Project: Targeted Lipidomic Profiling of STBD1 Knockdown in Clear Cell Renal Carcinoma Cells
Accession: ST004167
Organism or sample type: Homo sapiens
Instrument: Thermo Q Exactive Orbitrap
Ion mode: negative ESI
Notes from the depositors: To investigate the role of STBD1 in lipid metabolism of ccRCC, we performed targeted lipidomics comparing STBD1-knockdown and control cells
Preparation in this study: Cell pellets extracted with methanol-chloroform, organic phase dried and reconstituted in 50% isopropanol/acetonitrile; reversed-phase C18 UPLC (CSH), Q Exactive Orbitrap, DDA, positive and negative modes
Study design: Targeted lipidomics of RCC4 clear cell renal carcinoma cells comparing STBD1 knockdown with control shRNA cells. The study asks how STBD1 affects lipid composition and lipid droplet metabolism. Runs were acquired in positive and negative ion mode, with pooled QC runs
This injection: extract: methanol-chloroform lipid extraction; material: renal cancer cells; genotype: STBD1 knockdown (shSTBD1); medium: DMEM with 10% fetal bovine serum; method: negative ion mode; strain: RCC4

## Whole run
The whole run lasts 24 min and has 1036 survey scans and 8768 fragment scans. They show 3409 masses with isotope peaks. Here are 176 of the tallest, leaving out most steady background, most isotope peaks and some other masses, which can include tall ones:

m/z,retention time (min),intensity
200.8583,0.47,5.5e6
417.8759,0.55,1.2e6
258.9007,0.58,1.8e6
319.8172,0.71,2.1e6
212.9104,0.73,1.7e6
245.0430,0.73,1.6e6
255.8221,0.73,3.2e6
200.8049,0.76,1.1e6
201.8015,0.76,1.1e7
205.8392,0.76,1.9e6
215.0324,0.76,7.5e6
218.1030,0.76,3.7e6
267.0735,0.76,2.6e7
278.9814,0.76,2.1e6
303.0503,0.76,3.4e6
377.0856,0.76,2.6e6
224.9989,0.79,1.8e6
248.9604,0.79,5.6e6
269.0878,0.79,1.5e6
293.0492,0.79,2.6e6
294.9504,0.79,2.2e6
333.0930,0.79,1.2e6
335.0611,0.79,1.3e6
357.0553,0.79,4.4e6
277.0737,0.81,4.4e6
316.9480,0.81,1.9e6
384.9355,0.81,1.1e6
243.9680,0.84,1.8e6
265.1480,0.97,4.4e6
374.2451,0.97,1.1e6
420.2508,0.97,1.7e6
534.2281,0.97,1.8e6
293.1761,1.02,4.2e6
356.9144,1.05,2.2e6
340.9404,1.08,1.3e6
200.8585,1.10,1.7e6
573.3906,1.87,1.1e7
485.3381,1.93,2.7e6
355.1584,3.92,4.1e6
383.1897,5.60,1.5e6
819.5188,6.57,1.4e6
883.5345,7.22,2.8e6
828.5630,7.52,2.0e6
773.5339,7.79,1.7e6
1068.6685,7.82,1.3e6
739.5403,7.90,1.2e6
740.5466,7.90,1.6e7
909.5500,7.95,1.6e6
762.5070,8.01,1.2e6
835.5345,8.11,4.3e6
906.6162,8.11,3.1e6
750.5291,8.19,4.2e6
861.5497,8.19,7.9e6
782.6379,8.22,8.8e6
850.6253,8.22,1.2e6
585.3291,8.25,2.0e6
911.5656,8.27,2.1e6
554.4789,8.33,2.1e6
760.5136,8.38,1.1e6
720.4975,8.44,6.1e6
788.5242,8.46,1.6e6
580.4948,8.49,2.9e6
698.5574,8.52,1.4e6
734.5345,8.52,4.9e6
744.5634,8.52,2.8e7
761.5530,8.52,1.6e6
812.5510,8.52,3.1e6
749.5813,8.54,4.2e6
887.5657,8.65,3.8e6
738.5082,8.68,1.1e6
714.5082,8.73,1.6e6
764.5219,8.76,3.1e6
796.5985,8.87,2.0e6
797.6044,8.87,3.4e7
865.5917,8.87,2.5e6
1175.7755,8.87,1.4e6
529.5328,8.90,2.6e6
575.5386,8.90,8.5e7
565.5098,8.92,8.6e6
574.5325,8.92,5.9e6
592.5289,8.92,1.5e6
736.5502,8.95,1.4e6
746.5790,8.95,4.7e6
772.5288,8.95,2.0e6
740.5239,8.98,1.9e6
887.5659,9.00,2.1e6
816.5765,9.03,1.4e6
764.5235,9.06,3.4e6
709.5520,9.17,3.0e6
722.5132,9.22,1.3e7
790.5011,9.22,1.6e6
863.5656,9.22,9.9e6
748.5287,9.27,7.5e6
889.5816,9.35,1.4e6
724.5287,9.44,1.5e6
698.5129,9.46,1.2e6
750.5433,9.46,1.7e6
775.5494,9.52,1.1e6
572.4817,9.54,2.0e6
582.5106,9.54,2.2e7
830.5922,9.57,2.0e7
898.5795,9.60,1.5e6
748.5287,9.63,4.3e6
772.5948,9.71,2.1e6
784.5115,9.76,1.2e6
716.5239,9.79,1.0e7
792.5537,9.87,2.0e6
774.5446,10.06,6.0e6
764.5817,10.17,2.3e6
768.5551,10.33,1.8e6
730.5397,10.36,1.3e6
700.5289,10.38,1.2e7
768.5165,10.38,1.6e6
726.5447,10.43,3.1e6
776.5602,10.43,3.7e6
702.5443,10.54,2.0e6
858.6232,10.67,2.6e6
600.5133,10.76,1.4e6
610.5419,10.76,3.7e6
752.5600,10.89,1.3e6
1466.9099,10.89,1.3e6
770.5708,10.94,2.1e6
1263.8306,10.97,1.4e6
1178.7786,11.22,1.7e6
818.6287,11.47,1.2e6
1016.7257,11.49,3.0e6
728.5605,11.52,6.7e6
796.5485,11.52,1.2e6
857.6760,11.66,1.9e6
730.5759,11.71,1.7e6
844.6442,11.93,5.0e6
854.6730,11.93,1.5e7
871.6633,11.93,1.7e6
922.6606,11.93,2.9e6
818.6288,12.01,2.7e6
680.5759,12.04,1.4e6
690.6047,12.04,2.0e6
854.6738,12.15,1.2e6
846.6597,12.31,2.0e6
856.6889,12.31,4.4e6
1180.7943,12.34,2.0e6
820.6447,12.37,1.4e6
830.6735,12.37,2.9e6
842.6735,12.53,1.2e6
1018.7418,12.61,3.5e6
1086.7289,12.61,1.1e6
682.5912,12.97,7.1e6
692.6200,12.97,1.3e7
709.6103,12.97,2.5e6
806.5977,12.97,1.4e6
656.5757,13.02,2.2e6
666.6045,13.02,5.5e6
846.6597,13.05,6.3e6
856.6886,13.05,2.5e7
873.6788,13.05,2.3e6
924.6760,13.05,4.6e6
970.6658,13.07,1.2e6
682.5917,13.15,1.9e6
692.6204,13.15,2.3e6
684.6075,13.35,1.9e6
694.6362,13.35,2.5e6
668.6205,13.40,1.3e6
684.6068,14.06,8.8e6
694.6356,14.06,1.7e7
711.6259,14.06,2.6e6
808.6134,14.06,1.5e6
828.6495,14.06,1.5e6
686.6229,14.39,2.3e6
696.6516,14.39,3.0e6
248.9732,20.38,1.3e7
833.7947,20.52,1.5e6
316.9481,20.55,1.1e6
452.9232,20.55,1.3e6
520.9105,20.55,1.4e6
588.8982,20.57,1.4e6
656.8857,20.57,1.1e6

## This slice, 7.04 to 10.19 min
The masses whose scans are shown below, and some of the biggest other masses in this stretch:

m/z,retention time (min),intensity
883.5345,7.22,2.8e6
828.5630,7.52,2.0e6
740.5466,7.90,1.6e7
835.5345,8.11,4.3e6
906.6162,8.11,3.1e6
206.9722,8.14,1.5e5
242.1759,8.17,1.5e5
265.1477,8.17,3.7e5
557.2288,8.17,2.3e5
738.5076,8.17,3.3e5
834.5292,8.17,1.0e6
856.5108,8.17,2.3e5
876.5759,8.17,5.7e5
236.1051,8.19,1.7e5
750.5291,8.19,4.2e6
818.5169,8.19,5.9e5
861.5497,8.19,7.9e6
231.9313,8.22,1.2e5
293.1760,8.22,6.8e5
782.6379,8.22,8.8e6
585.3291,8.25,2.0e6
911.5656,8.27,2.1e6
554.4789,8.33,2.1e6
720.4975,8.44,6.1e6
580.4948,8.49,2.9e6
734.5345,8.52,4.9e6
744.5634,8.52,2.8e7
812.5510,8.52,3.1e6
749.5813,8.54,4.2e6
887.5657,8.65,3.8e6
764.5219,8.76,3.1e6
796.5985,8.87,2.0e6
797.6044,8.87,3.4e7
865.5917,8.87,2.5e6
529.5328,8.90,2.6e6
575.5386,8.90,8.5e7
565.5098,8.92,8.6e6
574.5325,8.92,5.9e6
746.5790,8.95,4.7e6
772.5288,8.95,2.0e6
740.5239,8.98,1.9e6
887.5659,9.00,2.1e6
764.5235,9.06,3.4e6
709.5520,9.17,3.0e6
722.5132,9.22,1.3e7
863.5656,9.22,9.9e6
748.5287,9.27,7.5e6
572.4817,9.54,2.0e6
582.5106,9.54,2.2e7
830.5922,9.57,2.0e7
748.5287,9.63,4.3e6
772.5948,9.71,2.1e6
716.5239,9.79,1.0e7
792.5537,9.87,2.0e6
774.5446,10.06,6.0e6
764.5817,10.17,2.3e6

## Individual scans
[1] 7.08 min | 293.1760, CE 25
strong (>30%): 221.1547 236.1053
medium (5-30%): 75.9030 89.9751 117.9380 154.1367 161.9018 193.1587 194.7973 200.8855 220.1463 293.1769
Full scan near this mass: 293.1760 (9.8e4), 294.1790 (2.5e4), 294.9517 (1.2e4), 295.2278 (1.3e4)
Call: Ion C17H25O4-, likely [M-H]- of C17H26O4; structure open.
Ranked candidates for C17H26O4 [M-H]-: CC(C)(C)C1=CC(O)(CCC(=O)O)C=C(C(C)(C)C)C1=O 0.36; CCOC(=O)C1=CC(O)(C(C)(C)C)C(=O)C(C(C)(C)C)=C1 0.04; (3,5-ditert-butyl-4-hydroxyphenyl) 3-hydroxypropanoate, CC(C)(C)c1cc(OC(=O)CCO)cc(C(C)(C)C)c1O 0.04; not listed 0.56
Peaks: 193.1587 C13H21O-; 220.1463 C14H20O2-•; 221.1547 C14H21O2- loss of C3H4O2; 236.1053 C13H16O4-•; 293.1769 C17H25O4- precursor

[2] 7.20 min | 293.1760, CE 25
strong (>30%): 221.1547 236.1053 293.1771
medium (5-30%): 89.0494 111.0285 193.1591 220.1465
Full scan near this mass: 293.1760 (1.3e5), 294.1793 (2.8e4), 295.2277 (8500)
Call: Ion C17H25O4-, likely [M-H]- of C17H26O4; structure open.
Ranked candidates for C17H26O4 [M-H]-: CC(C)(C)C1=CC(O)(CCC(=O)O)C=C(C(C)(C)C)C1=O 0.36; CCOC(=O)C1=CC(O)(C(C)(C)C)C(=O)C(C(C)(C)C)=C1 0.04; (3,5-ditert-butyl-4-hydroxyphenyl) 3-hydroxypropanoate, CC(C)(C)c1cc(OC(=O)CCO)cc(C(C)(C)C)c1O 0.04; not listed 0.56
Peaks: 193.1591 C13H21O-; 220.1465 C14H20O2-•; 221.1547 C14H21O2- loss of C3H4O2; 236.1053 C13H16O4-•; 293.1771 C17H25O4- precursor

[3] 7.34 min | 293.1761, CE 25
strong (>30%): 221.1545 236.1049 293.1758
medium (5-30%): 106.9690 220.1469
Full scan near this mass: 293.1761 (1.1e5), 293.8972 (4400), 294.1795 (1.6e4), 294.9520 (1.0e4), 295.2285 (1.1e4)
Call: Ion C17H25O4-, likely [M-H]- of C17H26O4; structure open.
Ranked candidates for C17H26O4 [M-H]-: CC(C)(C)C1=CC(O)(CCC(=O)O)C=C(C(C)(C)C)C1=O 0.37; CCOC(=O)C1=CC(O)(C(C)(C)C)C(=O)C(C(C)(C)C)=C1 0.04; (3,5-ditert-butyl-4-hydroxyphenyl) 3-hydroxypropanoate, CC(C)(C)c1cc(OC(=O)CCO)cc(C(C)(C)C)c1O 0.04; not listed 0.55
Peaks: 220.1469 C14H20O2-•; 221.1545 C14H21O2- loss of C3H4O2; 236.1049 C13H16O4-•; 293.1758 C17H25O4- precursor

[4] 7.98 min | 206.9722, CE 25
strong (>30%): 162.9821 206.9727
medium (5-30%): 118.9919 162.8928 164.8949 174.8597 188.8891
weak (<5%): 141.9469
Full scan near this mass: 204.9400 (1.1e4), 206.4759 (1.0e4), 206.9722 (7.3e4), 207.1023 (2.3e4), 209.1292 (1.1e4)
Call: Reads as inorganic or metal-containing ion.

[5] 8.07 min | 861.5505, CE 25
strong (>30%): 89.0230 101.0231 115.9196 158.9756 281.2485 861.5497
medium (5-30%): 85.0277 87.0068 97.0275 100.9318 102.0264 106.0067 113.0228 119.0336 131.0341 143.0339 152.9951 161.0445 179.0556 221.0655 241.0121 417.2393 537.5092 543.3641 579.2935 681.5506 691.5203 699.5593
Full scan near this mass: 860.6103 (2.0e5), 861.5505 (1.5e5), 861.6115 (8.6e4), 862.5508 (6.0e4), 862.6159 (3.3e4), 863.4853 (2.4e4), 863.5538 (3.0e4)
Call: phosphatidylinositol; PI 18:1_18:1; C45H83O13P; [M-H]-.
Peaks: 131.0341 C5H7O4-; 143.0339 C6H7O4-; 152.9951 C3H6O5P-; 161.0445 C6H9O5-; 179.0556 C6H11O6-; 241.0121 C6H10O8P-; 281.2485 C18H33O2-; 579.2935 C27H48O11P-; 681.5506 C37H77O10-; 861.5497 C45H82O13P- precursor

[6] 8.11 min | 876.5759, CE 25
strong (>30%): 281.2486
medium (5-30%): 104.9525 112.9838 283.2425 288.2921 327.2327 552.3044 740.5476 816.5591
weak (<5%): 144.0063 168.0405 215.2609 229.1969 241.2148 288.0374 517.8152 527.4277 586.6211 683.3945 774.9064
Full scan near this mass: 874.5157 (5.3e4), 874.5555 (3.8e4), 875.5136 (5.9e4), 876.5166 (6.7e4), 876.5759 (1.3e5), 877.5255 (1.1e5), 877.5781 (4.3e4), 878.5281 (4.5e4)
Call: Lipid: PC 18:1_22:6 (C48H82NO8P, [M+HCOO]-).
Peaks: 229.1969 C17H25-; 281.2486 C18H33O2-; 283.2425 C21H31-; 327.2327 C22H31O2-; 683.3945 C36H60O10P-; 740.5476 C45H74NO7-

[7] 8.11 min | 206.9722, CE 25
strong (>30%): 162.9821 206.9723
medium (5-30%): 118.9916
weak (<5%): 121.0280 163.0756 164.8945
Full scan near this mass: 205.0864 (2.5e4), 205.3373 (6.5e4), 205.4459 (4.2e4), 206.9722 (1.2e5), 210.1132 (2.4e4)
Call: Reads as inorganic or metal-containing ion. A better scan would help confirm this.

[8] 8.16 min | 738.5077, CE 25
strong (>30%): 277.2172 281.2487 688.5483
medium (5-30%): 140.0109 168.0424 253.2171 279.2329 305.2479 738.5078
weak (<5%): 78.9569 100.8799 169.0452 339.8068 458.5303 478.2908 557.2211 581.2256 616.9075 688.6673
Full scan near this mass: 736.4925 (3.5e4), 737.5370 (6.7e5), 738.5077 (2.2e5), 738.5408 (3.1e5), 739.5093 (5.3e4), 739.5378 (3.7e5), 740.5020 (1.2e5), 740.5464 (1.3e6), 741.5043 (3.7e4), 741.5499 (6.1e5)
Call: Ion formula C41H73NO8P-; adduct and structure open. Class: Glycerophospholipids. The spectrum may be mixed.
Peaks: 140.0109 C2H7NO4P-; 168.0424 C4H11NO4P-; 253.2171 C16H29O2-; 277.2172 C18H29O2-; 279.2329 C18H31O2-; 281.2487 C18H33O2-; 305.2479 C20H33O2-; 738.5078 C41H73NO8P- precursor

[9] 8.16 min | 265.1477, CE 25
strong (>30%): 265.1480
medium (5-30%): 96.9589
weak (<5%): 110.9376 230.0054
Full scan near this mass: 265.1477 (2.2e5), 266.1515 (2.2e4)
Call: Ion formula C12H25O4S-; adduct and structure open. A better scan would help confirm this.

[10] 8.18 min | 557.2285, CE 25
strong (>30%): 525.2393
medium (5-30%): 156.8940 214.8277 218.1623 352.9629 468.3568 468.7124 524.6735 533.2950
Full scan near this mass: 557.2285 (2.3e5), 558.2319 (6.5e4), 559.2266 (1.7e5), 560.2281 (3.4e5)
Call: Candidate ion formulas, none certain: C32H33N2O7-, score 0.09.

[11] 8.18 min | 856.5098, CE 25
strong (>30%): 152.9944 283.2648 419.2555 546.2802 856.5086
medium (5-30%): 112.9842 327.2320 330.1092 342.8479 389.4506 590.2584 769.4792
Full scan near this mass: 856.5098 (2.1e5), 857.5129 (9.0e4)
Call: Likely the lipid PS 40:6 (C46H78NO10P, [M+Na-2H]-). This ion alone may not settle the call.
Peaks: 152.9944 CH7NaO5P-; 283.2648 C18H35O2-; 327.2320 C22H31O2-; 330.1092 C12H22NNaO6P-; 546.2802 C24H46NNaO9P-; 856.5086 C46H76NNaO10P- precursor

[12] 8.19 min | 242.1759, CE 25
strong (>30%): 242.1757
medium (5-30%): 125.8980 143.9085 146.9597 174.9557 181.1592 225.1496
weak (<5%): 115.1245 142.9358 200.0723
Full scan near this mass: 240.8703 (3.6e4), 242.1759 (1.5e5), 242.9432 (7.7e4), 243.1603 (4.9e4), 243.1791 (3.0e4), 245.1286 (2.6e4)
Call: Ion formula C13H24NO3-; adduct and structure open. A better scan would help confirm this.

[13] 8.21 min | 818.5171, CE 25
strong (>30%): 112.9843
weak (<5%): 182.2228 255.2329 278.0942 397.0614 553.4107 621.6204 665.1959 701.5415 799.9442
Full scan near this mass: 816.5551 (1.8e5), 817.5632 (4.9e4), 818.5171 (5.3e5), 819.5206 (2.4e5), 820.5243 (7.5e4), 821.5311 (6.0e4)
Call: Ion formula C40H78NNaO12P-; adduct and structure open. This ion alone may not settle the call.

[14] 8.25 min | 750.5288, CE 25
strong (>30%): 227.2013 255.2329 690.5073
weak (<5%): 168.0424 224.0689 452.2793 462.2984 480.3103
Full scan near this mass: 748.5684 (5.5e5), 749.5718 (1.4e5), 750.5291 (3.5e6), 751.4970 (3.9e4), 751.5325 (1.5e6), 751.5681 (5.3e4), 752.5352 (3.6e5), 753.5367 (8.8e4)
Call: Level 3: PC 14:0_16:0 | C38H76NO8P | [M+HCOO]-.
Peaks: 227.2013 C14H27O2-; 255.2329 C16H31O2-; 452.2793 C21H43NO7P-; 480.3103 C23H47NO7P-; 690.5073 C37H73NO8P- loss of C2H4O2

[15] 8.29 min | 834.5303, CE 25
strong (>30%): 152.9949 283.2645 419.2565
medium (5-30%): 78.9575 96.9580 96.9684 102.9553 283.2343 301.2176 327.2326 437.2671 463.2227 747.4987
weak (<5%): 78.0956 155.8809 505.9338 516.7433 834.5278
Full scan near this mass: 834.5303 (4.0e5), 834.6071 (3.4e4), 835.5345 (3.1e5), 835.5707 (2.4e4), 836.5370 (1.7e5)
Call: Elutes with scan 11, and together they fit one molecule, C46H78NO10P, as [M+Na-2H]- there and [M-H]- here. phosphatidylserine; PS 18:0_22:6; C46H78NO10P; [M-H]-.
Peaks: 152.9949 C3H6O5P-; 283.2645 C18H35O2-; 301.2176 C20H29O2-; 327.2326 C22H31O2-; 419.2565 C21H40O6P-; 437.2671 C21H42O7P-; 834.5278 C46H77NO10P- precursor

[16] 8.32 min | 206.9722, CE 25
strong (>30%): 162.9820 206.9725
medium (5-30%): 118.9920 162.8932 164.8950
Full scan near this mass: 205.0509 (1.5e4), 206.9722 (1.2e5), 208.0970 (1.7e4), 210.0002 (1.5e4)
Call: Reads as inorganic or metal-containing ion.

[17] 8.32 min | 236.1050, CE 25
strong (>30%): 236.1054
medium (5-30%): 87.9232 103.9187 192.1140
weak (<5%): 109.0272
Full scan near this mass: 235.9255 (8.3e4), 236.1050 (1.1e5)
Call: Reads as inorganic or metal-containing ion. A better scan would help confirm this.

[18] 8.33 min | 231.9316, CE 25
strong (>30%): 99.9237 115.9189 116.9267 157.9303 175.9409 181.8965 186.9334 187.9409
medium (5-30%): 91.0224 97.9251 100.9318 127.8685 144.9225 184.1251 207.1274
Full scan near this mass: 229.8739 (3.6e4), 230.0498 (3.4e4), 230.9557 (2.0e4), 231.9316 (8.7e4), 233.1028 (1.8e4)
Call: Reads as inorganic or metal-containing ion.

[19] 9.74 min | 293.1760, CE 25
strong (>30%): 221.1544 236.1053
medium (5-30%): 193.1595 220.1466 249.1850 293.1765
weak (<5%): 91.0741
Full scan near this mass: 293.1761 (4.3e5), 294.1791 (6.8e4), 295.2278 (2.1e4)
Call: Ion formula C17H25O4-; adduct and structure open.
Peaks: 193.1595 C13H21O-; 220.1466 C14H20O2-•; 221.1544 C14H21O2- loss of C3H4O2; 236.1053 C13H16O4-•; 249.1850 C16H25O2- loss of CO2; 293.1765 C17H25O4- precursor

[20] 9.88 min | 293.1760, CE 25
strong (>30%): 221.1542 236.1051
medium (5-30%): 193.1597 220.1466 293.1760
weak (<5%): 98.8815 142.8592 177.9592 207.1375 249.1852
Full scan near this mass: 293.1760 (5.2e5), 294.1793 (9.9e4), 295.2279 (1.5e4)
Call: Ion formula C17H25O4-; adduct and structure open.
Peaks: 193.1597 C13H21O-; 220.1466 C14H20O2-•; 221.1542 C14H21O2- loss of C3H4O2; 236.1051 C13H16O4-•; 249.1852 C16H25O2- loss of CO2; 293.1760 C17H25O4- precursor

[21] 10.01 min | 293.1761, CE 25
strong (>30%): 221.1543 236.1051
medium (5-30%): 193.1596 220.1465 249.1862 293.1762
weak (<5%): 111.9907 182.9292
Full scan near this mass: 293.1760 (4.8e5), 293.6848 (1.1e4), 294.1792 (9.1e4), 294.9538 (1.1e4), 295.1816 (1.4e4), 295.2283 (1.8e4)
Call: Ion formula C17H25O4-; adduct and structure open.
Peaks: 193.1596 C13H21O-; 220.1465 C14H20O2-•; 221.1543 C14H21O2- loss of C3H4O2; 236.1051 C13H16O4-•; 249.1862 C16H25O2- loss of CO2; 293.1762 C17H25O4- precursor

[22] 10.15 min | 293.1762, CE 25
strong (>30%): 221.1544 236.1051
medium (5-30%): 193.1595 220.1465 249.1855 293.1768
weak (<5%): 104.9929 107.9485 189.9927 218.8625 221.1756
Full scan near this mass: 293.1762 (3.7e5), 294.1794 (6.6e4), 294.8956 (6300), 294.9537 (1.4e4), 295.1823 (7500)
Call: Ion formula C17H25O4-; adduct and structure open.
Peaks: 193.1595 C13H21O-; 220.1465 C14H20O2-•; 221.1544 C14H21O2- loss of C3H4O2; 236.1051 C13H16O4-•; 249.1855 C16H25O2- loss of CO2; 293.1768 C17H25O4- precursor

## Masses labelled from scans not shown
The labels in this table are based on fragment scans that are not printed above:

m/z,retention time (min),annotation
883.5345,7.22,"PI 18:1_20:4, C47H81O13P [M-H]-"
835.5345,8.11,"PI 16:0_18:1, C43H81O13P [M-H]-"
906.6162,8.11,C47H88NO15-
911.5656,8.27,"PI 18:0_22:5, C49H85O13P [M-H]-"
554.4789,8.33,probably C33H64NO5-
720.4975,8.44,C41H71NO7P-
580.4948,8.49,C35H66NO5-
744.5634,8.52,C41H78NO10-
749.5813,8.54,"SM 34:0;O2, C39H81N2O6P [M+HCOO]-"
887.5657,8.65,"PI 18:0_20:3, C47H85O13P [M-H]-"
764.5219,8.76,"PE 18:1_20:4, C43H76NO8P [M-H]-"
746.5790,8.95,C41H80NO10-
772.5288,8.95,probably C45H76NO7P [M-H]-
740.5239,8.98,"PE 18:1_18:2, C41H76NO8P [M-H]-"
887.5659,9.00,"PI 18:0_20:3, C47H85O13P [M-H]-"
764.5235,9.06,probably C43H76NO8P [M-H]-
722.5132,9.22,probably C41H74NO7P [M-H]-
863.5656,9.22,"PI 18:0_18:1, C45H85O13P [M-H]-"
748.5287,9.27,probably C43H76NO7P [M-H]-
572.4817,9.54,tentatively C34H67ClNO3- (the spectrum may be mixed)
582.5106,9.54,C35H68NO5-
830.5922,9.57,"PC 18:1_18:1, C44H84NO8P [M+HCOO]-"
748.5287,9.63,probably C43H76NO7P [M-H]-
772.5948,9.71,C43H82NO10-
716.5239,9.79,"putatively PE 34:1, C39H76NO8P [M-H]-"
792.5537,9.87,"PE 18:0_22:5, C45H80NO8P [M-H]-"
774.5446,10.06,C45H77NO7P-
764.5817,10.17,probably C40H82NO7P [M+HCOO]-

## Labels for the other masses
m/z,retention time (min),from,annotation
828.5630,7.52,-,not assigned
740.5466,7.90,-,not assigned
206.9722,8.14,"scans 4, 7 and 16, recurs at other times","probably an inorganic or metal-containing ion (perhaps background, or a peak's tail)"
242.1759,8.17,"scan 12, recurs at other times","probably C13H24NO3- (perhaps background, or a peak's tail)"
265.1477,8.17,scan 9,probably C12H25O4S-
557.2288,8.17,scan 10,not assigned
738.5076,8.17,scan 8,C41H73NO8P- (the spectrum may be mixed)
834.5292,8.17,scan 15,"PS 18:0_22:6, C46H78NO10P [M-H]-"
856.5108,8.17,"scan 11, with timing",probably [M+Na-2H]- of the molecule that gives 834.5292 (PS 18:0_22:6)
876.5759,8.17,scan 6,"PC 18:1_22:6, C48H82NO8P [M+HCOO]-"
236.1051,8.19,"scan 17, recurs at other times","probably an inorganic or metal-containing ion (perhaps background, or a peak's tail)"
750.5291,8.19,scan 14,"PC 14:0_16:0, C38H76NO8P [M+HCOO]-"
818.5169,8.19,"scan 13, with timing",probably [M+HCOO+HCOONa]- of the molecule that gives 750.5291 (PC 14:0_16:0)
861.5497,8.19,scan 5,"PI 18:1_18:1, C45H83O13P [M-H]-"
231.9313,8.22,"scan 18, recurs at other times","probably an inorganic or metal-containing ion (perhaps background, or a peak's tail)"
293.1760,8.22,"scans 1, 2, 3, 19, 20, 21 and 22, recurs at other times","probably C17H26O4 [M-H]- (perhaps background, or a peak's tail)"
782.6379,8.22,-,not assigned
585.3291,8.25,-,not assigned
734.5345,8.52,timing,probably [M+Cl]- of the molecule that gives 744.5634 (C40H77NO8)
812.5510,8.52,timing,probably [M+HCOO+HCOONa]- of the molecule that gives 744.5634 (C40H77NO8)
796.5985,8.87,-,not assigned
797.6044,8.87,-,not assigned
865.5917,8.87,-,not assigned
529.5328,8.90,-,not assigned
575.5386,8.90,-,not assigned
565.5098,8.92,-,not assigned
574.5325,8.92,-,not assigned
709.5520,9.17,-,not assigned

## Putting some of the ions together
- At 8.17 min, 2 masses probably come from one molecule, PS 18:0_22:6 (C46H78NO10P): 834.5292 [M-H]- and 856.5108 [M+Na-2H]-.
- At 8.19 min, 2 masses probably come from one molecule, PC 14:0_16:0 (C38H76NO8P): 750.5291 [M+HCOO]- and 818.5169 [M+HCOO+HCOONa]-.
- At 8.52 min, 3 masses probably come from one molecule, C40H77NO8: 744.5634 [M+HCOO]-, 734.5345 [M+Cl]- and 812.5510 [M+HCOO+HCOONa]-.